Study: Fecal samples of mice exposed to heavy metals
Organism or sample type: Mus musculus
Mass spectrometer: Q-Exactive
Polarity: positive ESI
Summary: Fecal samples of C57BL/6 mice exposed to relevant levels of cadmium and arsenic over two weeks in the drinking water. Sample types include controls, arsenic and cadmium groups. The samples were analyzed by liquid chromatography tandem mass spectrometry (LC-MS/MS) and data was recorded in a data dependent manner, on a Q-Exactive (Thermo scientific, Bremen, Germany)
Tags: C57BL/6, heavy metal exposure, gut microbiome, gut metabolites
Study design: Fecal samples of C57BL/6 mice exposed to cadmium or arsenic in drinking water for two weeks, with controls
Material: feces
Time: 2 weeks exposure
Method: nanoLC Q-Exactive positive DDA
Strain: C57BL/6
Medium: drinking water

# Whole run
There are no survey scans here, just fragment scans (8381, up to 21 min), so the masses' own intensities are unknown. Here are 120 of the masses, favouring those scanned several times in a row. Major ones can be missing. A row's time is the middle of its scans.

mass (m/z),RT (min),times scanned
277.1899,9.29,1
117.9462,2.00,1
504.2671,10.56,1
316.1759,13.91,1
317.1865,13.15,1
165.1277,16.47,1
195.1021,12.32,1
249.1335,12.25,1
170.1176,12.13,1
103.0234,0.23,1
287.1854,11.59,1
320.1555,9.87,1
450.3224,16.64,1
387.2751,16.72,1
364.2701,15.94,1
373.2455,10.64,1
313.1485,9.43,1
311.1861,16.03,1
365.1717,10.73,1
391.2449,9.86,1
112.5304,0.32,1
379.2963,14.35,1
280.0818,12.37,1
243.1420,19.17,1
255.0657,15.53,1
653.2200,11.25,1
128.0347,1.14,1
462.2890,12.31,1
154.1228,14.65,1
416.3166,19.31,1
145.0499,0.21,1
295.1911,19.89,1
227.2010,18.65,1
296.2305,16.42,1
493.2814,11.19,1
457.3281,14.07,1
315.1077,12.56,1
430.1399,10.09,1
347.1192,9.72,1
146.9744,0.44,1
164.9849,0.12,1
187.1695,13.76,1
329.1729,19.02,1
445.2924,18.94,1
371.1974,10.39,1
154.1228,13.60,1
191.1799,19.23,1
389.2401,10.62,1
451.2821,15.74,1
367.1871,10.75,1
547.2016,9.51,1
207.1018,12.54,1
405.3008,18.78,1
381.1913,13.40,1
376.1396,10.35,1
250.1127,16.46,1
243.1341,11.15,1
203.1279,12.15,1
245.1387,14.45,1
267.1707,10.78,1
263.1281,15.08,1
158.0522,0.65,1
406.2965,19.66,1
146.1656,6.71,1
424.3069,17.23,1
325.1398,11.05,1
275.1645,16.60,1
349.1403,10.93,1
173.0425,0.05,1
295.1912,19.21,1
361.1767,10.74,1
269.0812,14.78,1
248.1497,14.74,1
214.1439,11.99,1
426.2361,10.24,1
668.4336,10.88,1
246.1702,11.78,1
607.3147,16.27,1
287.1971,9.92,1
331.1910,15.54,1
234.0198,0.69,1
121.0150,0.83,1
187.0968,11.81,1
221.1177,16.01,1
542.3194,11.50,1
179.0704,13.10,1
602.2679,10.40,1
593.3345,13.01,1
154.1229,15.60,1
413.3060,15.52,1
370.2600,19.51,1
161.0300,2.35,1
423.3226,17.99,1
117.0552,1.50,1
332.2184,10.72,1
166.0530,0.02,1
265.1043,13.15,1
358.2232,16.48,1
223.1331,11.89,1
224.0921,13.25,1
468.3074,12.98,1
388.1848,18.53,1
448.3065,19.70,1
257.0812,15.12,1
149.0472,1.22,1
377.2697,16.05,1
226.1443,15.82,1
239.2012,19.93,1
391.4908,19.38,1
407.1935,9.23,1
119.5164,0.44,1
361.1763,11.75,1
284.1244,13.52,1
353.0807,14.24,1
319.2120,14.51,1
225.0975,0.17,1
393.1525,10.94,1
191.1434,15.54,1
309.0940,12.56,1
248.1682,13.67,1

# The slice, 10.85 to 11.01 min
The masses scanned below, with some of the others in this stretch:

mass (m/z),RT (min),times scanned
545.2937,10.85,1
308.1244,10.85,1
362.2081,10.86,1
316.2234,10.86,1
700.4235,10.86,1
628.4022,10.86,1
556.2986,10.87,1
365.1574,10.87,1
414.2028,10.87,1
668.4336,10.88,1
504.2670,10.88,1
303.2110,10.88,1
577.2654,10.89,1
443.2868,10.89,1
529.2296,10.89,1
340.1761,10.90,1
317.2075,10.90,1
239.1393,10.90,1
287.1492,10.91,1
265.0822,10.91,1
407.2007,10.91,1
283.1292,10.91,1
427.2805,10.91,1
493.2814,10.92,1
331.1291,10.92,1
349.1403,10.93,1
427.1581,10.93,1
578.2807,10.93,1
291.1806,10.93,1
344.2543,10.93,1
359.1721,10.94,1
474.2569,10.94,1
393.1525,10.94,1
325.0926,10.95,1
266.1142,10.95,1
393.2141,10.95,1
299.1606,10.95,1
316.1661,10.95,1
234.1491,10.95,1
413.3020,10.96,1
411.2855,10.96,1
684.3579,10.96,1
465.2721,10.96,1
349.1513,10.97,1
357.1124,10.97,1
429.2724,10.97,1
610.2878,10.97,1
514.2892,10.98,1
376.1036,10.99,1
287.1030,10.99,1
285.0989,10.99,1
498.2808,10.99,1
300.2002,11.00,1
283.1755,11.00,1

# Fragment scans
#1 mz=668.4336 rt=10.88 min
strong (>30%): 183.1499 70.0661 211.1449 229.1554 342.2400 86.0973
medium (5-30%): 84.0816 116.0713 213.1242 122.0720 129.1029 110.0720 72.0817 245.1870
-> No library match. Formula: undetermined. By mass alone: 129.1029 C6H13N2O+, 122.0720 C6H8N3+, 116.0713 C5H10NO2+, 110.0720 C5H8N3+, 86.0973 C5H12N+, 84.0816 C5H10N+, 72.0817 C4H10N+, 70.0661 C4H8N+. Possible markers: 86.0973 (leucine or isoleucine immonium), 84.0816 (lysine or pipecolate immonium), 70.0661 (proline immonium).

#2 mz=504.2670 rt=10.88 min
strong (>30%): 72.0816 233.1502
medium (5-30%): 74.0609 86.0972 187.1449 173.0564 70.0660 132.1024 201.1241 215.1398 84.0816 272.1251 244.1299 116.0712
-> C21H38N5O9+; most likely C21H37N5O9 as [M+H]+. No structure assigned.
Fragment ions:
70.0660: C4H8N+
72.0816: C4H10N+
74.0609: C3H8NO+
84.0816: C5H10N+
86.0972: C5H12N+
116.0712: C5H10NO2+
132.1024: C6H14NO2+
173.0564: C6H9N2O4+
187.1449: C9H19N2O2+
201.1241: C9H17N2O3+
215.1398: C10H19N2O3+
233.1502: C10H21N2O4+
244.1299: C10H18N3O4+
272.1251: C11H18N3O5+

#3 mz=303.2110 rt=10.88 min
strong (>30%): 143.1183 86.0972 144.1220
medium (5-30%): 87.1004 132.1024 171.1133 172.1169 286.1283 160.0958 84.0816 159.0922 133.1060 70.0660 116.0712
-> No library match. Formula: undetermined. By mass alone: 132.1024 C6H14NO2+, 116.0712 C5H10NO2+, 86.0972 C5H12N+, 84.0816 C5H10N+, 70.0660 C4H8N+. Possible markers: 86.0972 (leucine or isoleucine immonium).

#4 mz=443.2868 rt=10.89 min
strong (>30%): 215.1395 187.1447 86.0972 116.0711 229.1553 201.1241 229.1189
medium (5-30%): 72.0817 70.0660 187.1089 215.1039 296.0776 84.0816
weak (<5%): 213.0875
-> C21H39N4O6+; most likely C21H38N4O6 as [M+H]+. No structure assigned.
Structure candidates for C21H38N4O6 [M+H]+, most likely first:
CCC(C)C(NC(=O)C(N)C(C)O)C(=O)NC(C(=O)N1CCCC1C(=O)O)C(C)CC (in silico) (7%)
CCC(C)C(NC(=O)C(N)C(C)O)C(=O)NC(CC(C)C)C(=O)N1CCCC1C(=O)O (in silico) (4%)
none of these (89%)
Fragment ions:
70.0660: C4H8N+
72.0817: C4H10N+
84.0816: C5H10N+
86.0972: C5H12N+
116.0711: C5H10NO2+
187.1089: C8H15N2O3+
187.1447: C9H19N2O2+
201.1241: C9H17N2O3+
215.1039: C9H15N2O4+
215.1395: C10H19N2O3+
229.1189: C10H17N2O4+
229.1553: C11H21N2O3+

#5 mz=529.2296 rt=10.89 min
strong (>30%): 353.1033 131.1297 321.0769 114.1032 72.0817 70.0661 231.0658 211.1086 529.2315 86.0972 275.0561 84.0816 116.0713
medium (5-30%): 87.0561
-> Ion formula probably C26H33N4O8+.
Fragment ions:
70.0661: C4H8N+
72.0817: C4H10N+
84.0816: C5H10N+
86.0972: C5H12N+
87.0561: C3H7N2O+
114.1032: C5H12N3+
116.0713: C5H10NO2+
131.1297: C5H15N4+
211.1086: C10H15N2O3+
231.0658: C13H11O4+
275.0561: C14H11O6+
321.0769: C19H13O5+
353.1033: C20H17O6+
529.2315: precursor

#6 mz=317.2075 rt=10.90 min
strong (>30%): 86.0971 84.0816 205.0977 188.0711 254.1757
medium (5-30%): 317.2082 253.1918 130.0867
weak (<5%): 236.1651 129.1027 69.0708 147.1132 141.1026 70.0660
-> C15H29N2O5+; most likely C15H28N2O5 as [M+H]+. No structure assigned. Class: Carboxylic acids and derivatives.
Structure candidates for C15H28N2O5 [M+H]+, most likely first:
9-[[(5S)-5-amino-5-carboxypentyl]amino]-9-oxononanoic acid, NC(CCCCNC(=O)CCCCCCCC(=O)O)C(=O)O (19%)
9-[[(1S)-5-amino-1-carboxypentyl]amino]-9-oxononanoic acid, NCCCCC(NC(=O)CCCCCCCC(=O)O)C(=O)O (in silico) (6%)
none of these (75%)
Fragment ions:
69.0708: C5H9+
84.0816: C5H10N+
86.0971: C5H12N+
129.1027: C6H13N2O+
130.0867: C6H12NO2+
236.1651: C14H22NO2+
253.1918: C14H25N2O2+ (loss of CH2O2 + H2O)
254.1757: C14H24NO3+ (loss of CH5NO2)
317.2082: precursor

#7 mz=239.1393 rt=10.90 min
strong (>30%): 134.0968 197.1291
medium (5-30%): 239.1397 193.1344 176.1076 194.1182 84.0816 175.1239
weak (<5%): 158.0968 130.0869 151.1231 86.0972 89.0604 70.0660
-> C12H19N2O3+; most likely C12H18N2O3 as [M+H]+. No structure assigned. Class: Carboxylic acids and derivatives.
Structure candidates for C12H18N2O3 [M+H]+, most likely first:
CC(=O)NC(CCCCn1cccc1)C(=O)O (in silico) (13%)
CC(=O)c1cccn1CCCCC(N)C(=O)O (in silico) (6%)
none of these (81%)
Fragment ions:
84.0816: C5H10N+
130.0869: C6H12NO2+
134.0968: C9H12N+
158.0968: C11H12N+
175.1239: C11H15N2+ (loss of CH2O2 + H2O)
176.1076: C11H14NO+ (loss of CH5NO2)
193.1344: C11H17N2O+ (loss of CH2O2)
194.1182: C11H16NO2+ (loss of CH3NO)
197.1291: C10H17N2O2+ (loss of C2H2O)
239.1397: precursor

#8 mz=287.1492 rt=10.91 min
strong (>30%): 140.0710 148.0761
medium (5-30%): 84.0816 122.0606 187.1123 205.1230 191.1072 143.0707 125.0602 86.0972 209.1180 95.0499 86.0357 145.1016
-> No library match. Formula: undetermined. By mass alone: 125.0602 C7H9O2+, 122.0606 C7H8NO+, 95.0499 C6H7O+, 86.0972 C5H12N+, 84.0816 C5H10N+. Possible markers: 86.0972 (leucine or isoleucine immonium), 84.0816 (lysine or pipecolate immonium).

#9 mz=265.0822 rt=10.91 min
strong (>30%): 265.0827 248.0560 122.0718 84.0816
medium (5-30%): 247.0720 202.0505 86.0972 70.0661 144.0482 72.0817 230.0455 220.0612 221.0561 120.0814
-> Ion formula probably C12H13N2O5+.
Fragment ions:
70.0661: C4H8N+
120.0814: C8H10N+
202.0505: C11H8NO3+ (loss of CH5NO2)
220.0612: C11H10NO4+ (loss of CH3NO)
221.0561: C10H9N2O4+ (loss of C2H4O)
230.0455: C12H8NO4+ (loss of H2O + NH3)
247.0720: C12H11N2O4+ (loss of H2O)
248.0560: C12H10NO5+ (loss of NH3)
265.0827: precursor

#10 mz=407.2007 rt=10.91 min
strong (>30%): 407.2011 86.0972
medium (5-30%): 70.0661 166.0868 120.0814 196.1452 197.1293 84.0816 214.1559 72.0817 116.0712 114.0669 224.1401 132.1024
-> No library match. Formula: undetermined. By mass alone: 132.1024 C6H14NO2+, 120.0814 C8H10N+, 116.0712 C5H10NO2+, 114.0669 C4H8N3O+, 86.0972 C5H12N+, 84.0816 C5H10N+, 72.0817 C4H10N+, 70.0661 C4H8N+. Possible markers: 120.0814 (phenylalanine immonium), 86.0972 (leucine or isoleucine immonium), 84.0816 (lysine or pipecolate immonium).

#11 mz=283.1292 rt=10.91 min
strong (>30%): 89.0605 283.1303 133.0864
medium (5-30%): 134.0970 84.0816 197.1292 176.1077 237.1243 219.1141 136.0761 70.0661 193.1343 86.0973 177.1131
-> C13H19N2O5+; most likely C13H18N2O5 as [M+H]+. No structure assigned.
Fragment ions:
70.0661: C4H8N+
84.0816: C5H10N+
86.0973: C5H12N+
89.0605: C4H9O2+
133.0864: C6H13O3+
134.0970: C9H12N+
136.0761: C8H10NO+
176.1077: C11H14NO+
193.1343: C11H17N2O+ (loss of C2H2O4)
197.1292: C10H17N2O2+ (loss of C3H2O3)
219.1141: C12H15N2O2+ (loss of CH2O2 + H2O)
237.1243: C12H17N2O3+ (loss of CH2O2)
283.1303: precursor

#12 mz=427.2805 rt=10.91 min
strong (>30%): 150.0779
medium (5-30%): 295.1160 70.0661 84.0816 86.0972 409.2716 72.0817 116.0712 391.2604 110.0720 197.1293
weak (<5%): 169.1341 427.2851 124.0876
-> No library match. Formula: undetermined. By mass alone: 116.0712 C5H10NO2+, 110.0720 C5H8N3+, 86.0972 C5H12N+, 84.0816 C5H10N+, 72.0817 C4H10N+, 70.0661 C4H8N+. Possible markers: 70.0661 (proline immonium).

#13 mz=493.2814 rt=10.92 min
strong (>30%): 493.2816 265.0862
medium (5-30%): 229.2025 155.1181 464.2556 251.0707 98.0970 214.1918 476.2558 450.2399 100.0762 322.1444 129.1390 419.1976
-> [M+H]+ of C28H36N4O4; a weak lead is O=C1C2c3cc(ccc3OC2c2ccc(O)cc2)C2CC(O)=NCCCN1CCCCNCCCN2 or something close to it. Class: 2-arylbenzofuran flavonoids.
Structure candidates for C28H36N4O4 [M+H]+, most likely first:
O=C1C2c3cc(ccc3OC2c2ccc(O)cc2)C2CC(O)=NCCCN1CCCCNCCCN2 (35%)
O=C1CC2NCCCNCCCCN(CCCN1)C(=O)C=Cc1ccc(O)c(c1)Oc1ccc2cc1 (12%)
O=C1CC2NCCCNCCCCN(CCCN1)C(=O)C1c3c(cccc32)OC1c1ccc(O)cc1 (11%)
O=C1CC2NCCCCNCCCN(CCCN1)C(=O)C1c3cc2ccc3OC1c1ccc(O)cc1 (6%)
none of these (36%)
Fragment ions:
98.0970: C6H12N+
100.0762: C5H10NO+
129.1390: C7H17N2+
155.1181: C8H15N2O+
214.1918: C11H24N3O+
265.0862: C15H11N3O2+•
419.1976: C25H27N2O4+ (loss of C3H10N2)
450.2399: C26H32N3O4+ (loss of C2H5N)
464.2556: C27H34N3O4+ (loss of CH3N)
476.2558: C28H34N3O4+ (loss of NH3)
493.2816: precursor

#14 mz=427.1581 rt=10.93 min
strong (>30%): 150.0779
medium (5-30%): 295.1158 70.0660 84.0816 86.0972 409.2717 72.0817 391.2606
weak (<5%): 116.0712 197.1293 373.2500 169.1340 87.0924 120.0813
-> [M+H]+ of C16H22N6O8; a weak lead is CC(O)C(NC(=O)N(C)c1ncnc2c1ncn2C1OC(CO)C(O)C1O)C(=O)O or something close to it. Class: Purine nucleosides.
Structure candidates for C16H22N6O8 [M+H]+, most likely first:
CC(O)C(NC(=O)N(C)c1ncnc2c1ncn2C1OC(CO)C(O)C1O)C(=O)O (38%)
CN(C(=O)NC1OCC(O)C1O)c1ncnc2c1ncn2C1OC(CO)C(O)C1O (4%)
CC(O)C(NC(=O)N(C)c1ncnc2c1ncn2C1(CO)OCC(O)C1O)C(=O)O (3%)
none of these (55%)
Fragment ions:
70.0660: C4H8N+
72.0817: C4H10N+
84.0816: C5H10N+
86.0972: C5H12N+
116.0712: C5H10NO2+

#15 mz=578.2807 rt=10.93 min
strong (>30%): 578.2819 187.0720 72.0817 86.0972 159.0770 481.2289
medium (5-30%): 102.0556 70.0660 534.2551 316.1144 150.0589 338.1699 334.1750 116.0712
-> Ion formula probably C25H41N5NaO9+. This scan alone may not settle the call.
Fragment ions:
70.0660: C4H8N+
72.0817: C4H10N+
86.0972: C5H12N+
102.0556: C4H8NO2+
116.0712: C5H10NO2+
159.0770: C6H11N2O3+
187.0720: C7H11N2O4+
481.2289: C20H34N4NaO8+ (loss of C5H7NO)
534.2551: C23H37N5NaO8+ (loss of C2H4O)
578.2819: precursor

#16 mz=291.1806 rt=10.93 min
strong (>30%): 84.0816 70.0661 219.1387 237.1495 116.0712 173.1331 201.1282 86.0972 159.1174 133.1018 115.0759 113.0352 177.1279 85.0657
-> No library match. Formula: undetermined. Mass differences fit 3 H2O to 237.1495. By mass alone: 116.0712 C5H10NO2+, 115.0759 C6H11O2+, 113.0352 C4H5N2O2+, 86.0972 C5H12N+, 85.0657 C5H9O+, 84.0816 C5H10N+, 70.0661 C4H8N+. Possible markers: 86.0972 (leucine or isoleucine immonium), 84.0816 (lysine or pipecolate immonium), 70.0661 (proline immonium).

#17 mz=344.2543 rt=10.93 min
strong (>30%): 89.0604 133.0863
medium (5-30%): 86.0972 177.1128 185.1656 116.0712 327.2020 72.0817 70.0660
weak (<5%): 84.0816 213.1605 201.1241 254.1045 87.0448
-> [M+H]+ of C17H33N3O4; a weak lead is Val-Leu-Ile, CCC(C)C(NC(=O)C(CC(C)C)NC(=O)C(N)C(C)C)C(=O)O or something close to it.
Fragment ions:
70.0660: C4H8N+
72.0817: C4H10N+
84.0816: C5H10N+
86.0972: C5H12N+
116.0712: C5H10NO2+
185.1656: C10H21N2O+

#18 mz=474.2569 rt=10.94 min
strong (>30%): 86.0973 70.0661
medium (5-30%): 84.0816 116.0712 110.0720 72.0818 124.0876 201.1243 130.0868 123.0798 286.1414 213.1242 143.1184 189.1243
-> C20H36N5O8+; most likely C20H35N5O8 as [M+H]+. No structure assigned.
Fragment ions:
70.0661: C4H8N+
72.0818: C4H10N+
84.0816: C5H10N+
86.0973: C5H12N+
110.0720: C5H8N3+
116.0712: C5H10NO2+
123.0798: C6H9N3+•
124.0876: C6H10N3+
130.0868: C6H12NO2+
143.1184: C7H15N2O+
189.1243: C8H17N2O3+
201.1243: C9H17N2O3+
213.1242: C10H17N2O3+
286.1414: C12H20N3O5+

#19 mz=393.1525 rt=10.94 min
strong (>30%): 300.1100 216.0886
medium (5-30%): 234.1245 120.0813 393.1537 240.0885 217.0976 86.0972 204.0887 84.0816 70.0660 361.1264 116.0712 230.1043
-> Tentatively COC(=O)NC(C(=O)OC)C(O)Cc1c(C)nc2n(C)c3nc[nH]c3c(=O)n12 (C16H20N6O6, [M+H]+).
Structure candidates for C16H20N6O6 [M+H]+, most likely first:
COC(=O)NC(C(=O)OC)C(O)Cc1c(C)nc2n(C)c3nc[nH]c3c(=O)n12 (63%)
none of these (37%)
Fragment ions:
70.0660: C4H8N+
84.0816: C5H10N+
86.0972: C5H12N+
116.0712: C5H10NO2+
120.0813: C8H10N+
217.0976: C12H13N2O2+
234.1245: C12H16N3O2+
300.1100: C14H14N5O3+ (loss of C2H7NO3)
361.1264: C15H17N6O5+ (loss of CH4O)
393.1537: precursor

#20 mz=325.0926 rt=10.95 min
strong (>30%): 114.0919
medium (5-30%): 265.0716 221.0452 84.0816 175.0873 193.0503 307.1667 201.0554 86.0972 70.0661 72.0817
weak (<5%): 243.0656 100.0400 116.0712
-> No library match. Formula: undetermined. Mass differences fit C2H4O2 to 265.0716, C5H8O4 to 193.0503. By mass alone: 114.0919 C6H12NO+, 86.0972 C5H12N+, 84.0816 C5H10N+, 72.0817 C4H10N+, 70.0661 C4H8N+.

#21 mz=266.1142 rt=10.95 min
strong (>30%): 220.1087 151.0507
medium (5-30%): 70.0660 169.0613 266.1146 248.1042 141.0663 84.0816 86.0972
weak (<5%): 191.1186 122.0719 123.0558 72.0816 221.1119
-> C12H16N3O4+; most likely C12H15N3O4 as [M+H]+. No structure assigned. Class: Carboxylic acids and derivatives.
Fragment ions:
70.0660: C4H8N+
84.0816: C5H10N+
86.0972: C5H12N+
141.0663: C6H9N2O2+
151.0507: C7H7N2O2+
169.0613: C7H9N2O3+ (loss of C5H7NO)
191.1186: C11H15N2O+ (loss of CHNO3)
220.1087: C11H14N3O2+ (loss of CH2O2)
248.1042: C12H14N3O3+ (loss of H2O)
266.1146: precursor

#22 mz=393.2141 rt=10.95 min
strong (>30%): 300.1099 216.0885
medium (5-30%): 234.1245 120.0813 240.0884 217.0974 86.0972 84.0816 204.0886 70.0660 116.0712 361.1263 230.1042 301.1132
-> Ion formula C19H29N4O5+; adduct and structure open.
Fragment ions:
70.0660: C4H8N+
84.0816: C5H10N+
86.0972: C5H12N+
116.0712: C5H10NO2+
120.0813: C8H10N+
204.0886: C8H14NO5+
216.0885: C9H14NO5+
217.0974: C12H13N2O2+
230.1042: C10H16NO5+
234.1245: C12H16N3O2+
240.0884: C11H14NO5+

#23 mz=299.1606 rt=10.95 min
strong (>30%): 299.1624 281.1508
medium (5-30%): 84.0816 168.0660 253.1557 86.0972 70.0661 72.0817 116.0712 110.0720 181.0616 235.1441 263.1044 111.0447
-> C14H23N2O5+; most likely C14H22N2O5 as [M+H]+. No structure assigned.
Fragment ions:
70.0661: C4H8N+
72.0817: C4H10N+
84.0816: C5H10N+
86.0972: C5H12N+
111.0447: C6H7O2+
116.0712: C5H10NO2+
168.0660: C8H10NO3+
181.0616: C8H9N2O3+
253.1557: C13H21N2O3+ (loss of CH2O2)
281.1508: C14H21N2O4+ (loss of H2O)
299.1624: precursor

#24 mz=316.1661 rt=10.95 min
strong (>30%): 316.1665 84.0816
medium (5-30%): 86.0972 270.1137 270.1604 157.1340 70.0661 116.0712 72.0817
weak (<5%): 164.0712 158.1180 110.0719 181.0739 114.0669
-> C17H22N3O3+; most likely C17H21N3O3 as [M+H]+. No structure assigned.
Fragment ions:
70.0661: C4H8N+
72.0817: C4H10N+
84.0816: C5H10N+
86.0972: C5H12N+
110.0719: C5H8N3+
114.0669: C4H8N3O+
116.0712: C5H10NO2+
157.1340: C8H17N2O+
158.1180: C8H16NO2+
164.0712: C9H10NO2+
270.1137: C16H16NO3+ (loss of CH6N2)
316.1665: precursor

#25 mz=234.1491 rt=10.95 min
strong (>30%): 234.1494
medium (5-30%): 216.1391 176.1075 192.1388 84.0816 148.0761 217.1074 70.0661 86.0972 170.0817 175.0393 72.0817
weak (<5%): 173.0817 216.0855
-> Ion formula C14H20NO2+; adduct and structure open.
Fragment ions:
70.0661: C4H8N+
72.0817: C4H10N+
84.0816: C5H10N+
86.0972: C5H12N+
148.0761: C9H10NO+ (loss of C5H10O)
176.1075: C11H14NO+ (loss of C3H6O)
192.1388: C12H18NO+ (loss of C2H2O)
216.1391: C14H18NO+ (loss of H2O)
234.1494: precursor

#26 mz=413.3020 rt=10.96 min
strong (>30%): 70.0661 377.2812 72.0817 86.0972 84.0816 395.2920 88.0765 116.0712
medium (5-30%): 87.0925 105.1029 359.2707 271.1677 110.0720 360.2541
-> C22H41N2O5+; most likely C22H40N2O5 as [M+H]+. No structure assigned.
Fragment ions:
70.0661: C4H8N+
72.0817: C4H10N+
84.0816: C5H10N+
86.0972: C5H12N+
87.0925: C4H11N2+
88.0765: C4H10NO+
105.1029: C4H13N2O+
116.0712: C5H10NO2+
271.1677: C13H23N2O4+
359.2707: C22H35N2O2+ (loss of 3 H2O)
360.2541: C22H34NO3+ (loss of 2 H2O + NH3)
377.2812: C22H37N2O3+ (loss of 2 H2O)
395.2920: C22H39N2O4+ (loss of H2O)

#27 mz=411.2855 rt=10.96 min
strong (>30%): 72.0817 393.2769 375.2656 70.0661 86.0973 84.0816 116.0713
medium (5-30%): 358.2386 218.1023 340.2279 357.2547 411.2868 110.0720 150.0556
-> Ion formula C22H39N2O5+; adduct and structure open.
Fragment ions:
70.0661: C4H8N+
72.0817: C4H10N+
84.0816: C5H10N+
86.0973: C5H12N+
116.0713: C5H10NO2+
150.0556: C8H8NO2+
340.2279: C22H30NO2+
357.2547: C22H33N2O2+ (loss of 3 H2O)
358.2386: C22H32NO3+ (loss of 2 H2O + NH3)
375.2656: C22H35N2O3+ (loss of 2 H2O)
393.2769: C22H37N2O4+ (loss of H2O)
411.2868: precursor

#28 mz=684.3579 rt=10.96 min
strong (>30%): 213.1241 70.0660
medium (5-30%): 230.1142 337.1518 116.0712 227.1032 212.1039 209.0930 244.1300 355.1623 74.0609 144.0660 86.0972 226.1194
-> C30H50N7O11+; most likely C30H49N7O11 as [M+H]+. No structure assigned.
Structure candidates for C30H49N7O11 [M+H]+, most likely first:
CC(=O)NC(C(=O)NC(C(=O)NC(CCC(N)=O)C(=O)NC(C(=O)N1CCCC1C(=O)N1CCCC1C(=O)O)C(C)C)C(C)O)C(C)O (in silico) (20%)
none of these (80%)
Fragment ions:
70.0660: C4H8N+
74.0609: C3H8NO+
86.0972: C5H12N+
116.0712: C5H10NO2+
144.0660: C6H10NO3+
209.0930: C10H13N2O3+
212.1039: C9H14N3O3+
213.1241: C10H17N2O3+
226.1194: C10H16N3O3+
227.1032: C10H15N2O4+
230.1142: C9H16N3O4+
244.1300: C10H18N3O4+

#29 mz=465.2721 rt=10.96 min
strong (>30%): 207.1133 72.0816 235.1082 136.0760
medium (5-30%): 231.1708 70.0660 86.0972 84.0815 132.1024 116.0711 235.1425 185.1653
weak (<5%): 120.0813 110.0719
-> Ion formula C23H37N4O6+; adduct and structure open.
Fragment ions:
70.0660: C4H8N+
72.0816: C4H10N+
84.0815: C5H10N+
86.0972: C5H12N+
110.0719: C5H8N3+
116.0711: C5H10NO2+
120.0813: C8H10N+
132.1024: C6H14NO2+
136.0760: C8H10NO+
185.1653: C10H21N2O+
207.1133: C11H15N2O2+
231.1708: C11H23N2O3+
235.1082: C12H15N2O3+

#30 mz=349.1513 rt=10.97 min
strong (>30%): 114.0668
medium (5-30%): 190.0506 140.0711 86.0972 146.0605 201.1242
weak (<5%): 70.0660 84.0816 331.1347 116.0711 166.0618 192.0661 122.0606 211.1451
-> Ion formula probably C16H21N4O5+. Another ion of the same compound would help confirm this.
Fragment ions:
70.0660: C4H8N+
86.0972: C5H12N+
114.0668: C4H8N3O+
140.0711: C7H10NO2+
146.0605: C9H8NO+
190.0506: C10H8NO3+
201.1242: C9H17N2O3+

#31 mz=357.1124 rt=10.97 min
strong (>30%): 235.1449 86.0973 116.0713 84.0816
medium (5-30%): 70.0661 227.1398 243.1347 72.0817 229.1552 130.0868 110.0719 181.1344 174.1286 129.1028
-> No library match. Ranked ion formulas (unconfirmed): C15H21N2O6S+, score 0.82. If right, neutral C15H20N2O6S, [M+H]+. Under C15H21N2O6S+: fragment formulas: 243.1347 C11H19N2O4+, 235.1449 C13H19N2O2+, 227.1398 C11H19N2O3+, 181.1344 C10H17N2O+, 174.1286 C12H16N+, 130.0868 C6H12NO2+, 129.1028 C6H13N2O+, 116.0713 C5H10NO2+, 86.0973 C5H12N+, 84.0816 C5H10N+, 72.0817 C4H10N+, 70.0661 C4H8N+.

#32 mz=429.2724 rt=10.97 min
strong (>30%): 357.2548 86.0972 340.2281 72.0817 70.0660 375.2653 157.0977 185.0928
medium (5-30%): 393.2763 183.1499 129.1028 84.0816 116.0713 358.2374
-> C20H37N4O6+; most likely C20H36N4O6 as [M+H]+. No structure assigned.
Fragment ions:
70.0660: C4H8N+
72.0817: C4H10N+
84.0816: C5H10N+
86.0972: C5H12N+
116.0713: C5H10NO2+
129.1028: C6H13N2O+
157.0977: C7H13N2O2+
183.1499: C10H19N2O+
185.0928: C8H13N2O3+
340.2281: C20H28N4O+•

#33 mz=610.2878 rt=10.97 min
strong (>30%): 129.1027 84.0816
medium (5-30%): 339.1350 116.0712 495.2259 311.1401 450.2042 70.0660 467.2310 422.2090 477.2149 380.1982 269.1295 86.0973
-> C31H40N5O8+; most likely C31H39N5O8 as [M+H]+. No structure assigned.
Fragment ions:
70.0660: C4H8N+
84.0816: C5H10N+
86.0973: C5H12N+
116.0712: C5H10NO2+
129.1027: C6H13N2O+
269.1295: C16H17N2O2+
311.1401: C18H19N2O3+
339.1350: C19H19N2O4+
380.1982: C22H26N3O3+
422.2090: C24H28N3O4+
450.2042: C25H28N3O5+
467.2310: C25H31N4O5+
477.2149: C26H29N4O5+
495.2259: C26H31N4O6+

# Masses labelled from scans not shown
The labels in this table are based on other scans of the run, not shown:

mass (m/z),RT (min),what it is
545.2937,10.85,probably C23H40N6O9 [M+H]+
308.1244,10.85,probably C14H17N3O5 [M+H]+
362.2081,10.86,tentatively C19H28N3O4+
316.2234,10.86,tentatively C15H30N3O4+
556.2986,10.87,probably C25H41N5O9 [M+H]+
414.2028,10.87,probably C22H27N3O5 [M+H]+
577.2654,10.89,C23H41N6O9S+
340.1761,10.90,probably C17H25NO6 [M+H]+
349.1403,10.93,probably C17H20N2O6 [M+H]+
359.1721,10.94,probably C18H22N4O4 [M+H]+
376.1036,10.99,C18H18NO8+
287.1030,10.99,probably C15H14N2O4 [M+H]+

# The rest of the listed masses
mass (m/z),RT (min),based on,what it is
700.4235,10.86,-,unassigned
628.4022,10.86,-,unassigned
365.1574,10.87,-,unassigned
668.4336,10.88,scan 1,unassigned
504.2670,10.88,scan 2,probably C21H37N5O9 [M+H]+
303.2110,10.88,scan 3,unassigned
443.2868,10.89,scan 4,probably C21H38N4O6 [M+H]+
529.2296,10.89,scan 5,tentatively C26H33N4O8+
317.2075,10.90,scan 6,probably C15H28N2O5 [M+H]+
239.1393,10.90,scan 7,probably C12H18N2O3 [M+H]+
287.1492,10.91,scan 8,unassigned
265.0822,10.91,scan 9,tentatively C12H13N2O5+
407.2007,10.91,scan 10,unassigned
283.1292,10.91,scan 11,probably C13H18N2O5 [M+H]+
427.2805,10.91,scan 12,unassigned
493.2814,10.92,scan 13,"tentatively O=C1C2c3cc(ccc3OC2c2ccc(O)cc2)C2CC(O)=NCCCN1CCCCNCCCN2 or an isomer, C28H36N4O4 [M+H]+"
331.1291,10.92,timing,probably [M+H-H2O]+ of the molecule that gives 349.1403 (C17H20N2O6)
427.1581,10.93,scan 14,"tentatively CC(O)C(NC(=O)N(C)c1ncnc2c1ncn2C1OC(CO)C(O)C1O)C(=O)O or an isomer, C16H22N6O8 [M+H]+"
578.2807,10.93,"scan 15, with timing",probably [M+Na]+ of the molecule that gives 556.2986 (C25H41N5O9)
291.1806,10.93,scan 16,unassigned
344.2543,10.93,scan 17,"tentatively Val-Leu-Ile or an isomer, C17H33N3O4 [M+H]+"
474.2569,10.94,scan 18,probably C20H35N5O8 [M+H]+
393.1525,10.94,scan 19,"tentatively COC(=O)NC(C(=O)OC)C(O)Cc1c(C)nc2n(C)c3nc[nH]c3c(=O)n12, C16H20N6O6 [M+H]+"
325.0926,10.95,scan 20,unassigned
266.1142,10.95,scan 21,probably C12H15N3O4 [M+H]+
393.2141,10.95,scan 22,C19H29N4O5+
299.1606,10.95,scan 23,probably C14H22N2O5 [M+H]+
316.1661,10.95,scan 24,probably C17H21N3O3 [M+H]+
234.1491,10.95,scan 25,C14H20NO2+
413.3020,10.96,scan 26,probably C22H40N2O5 [M+H]+
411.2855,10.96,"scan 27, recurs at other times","C22H39N2O5+ (perhaps background, or a peak's tail)"
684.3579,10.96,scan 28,probably C30H49N7O11 [M+H]+
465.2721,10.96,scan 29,C23H37N4O6+
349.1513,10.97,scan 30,tentatively C16H21N4O5+
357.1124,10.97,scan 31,unassigned
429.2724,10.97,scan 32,probably C20H36N4O6 [M+H]+
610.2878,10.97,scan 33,probably C31H39N5O8 [M+H]+
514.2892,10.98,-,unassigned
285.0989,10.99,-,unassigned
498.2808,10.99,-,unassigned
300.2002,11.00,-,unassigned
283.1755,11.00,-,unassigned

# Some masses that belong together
- At 10.87 min, 2 masses probably come from one molecule, C25H41N5O9: 556.2986 [M+H]+ and 578.2807 [M+Na]+.
- At 10.93 min, 2 masses probably come from one molecule, C17H20N2O6: 349.1403 [M+H]+ and 331.1291 [M+H-H2O]+.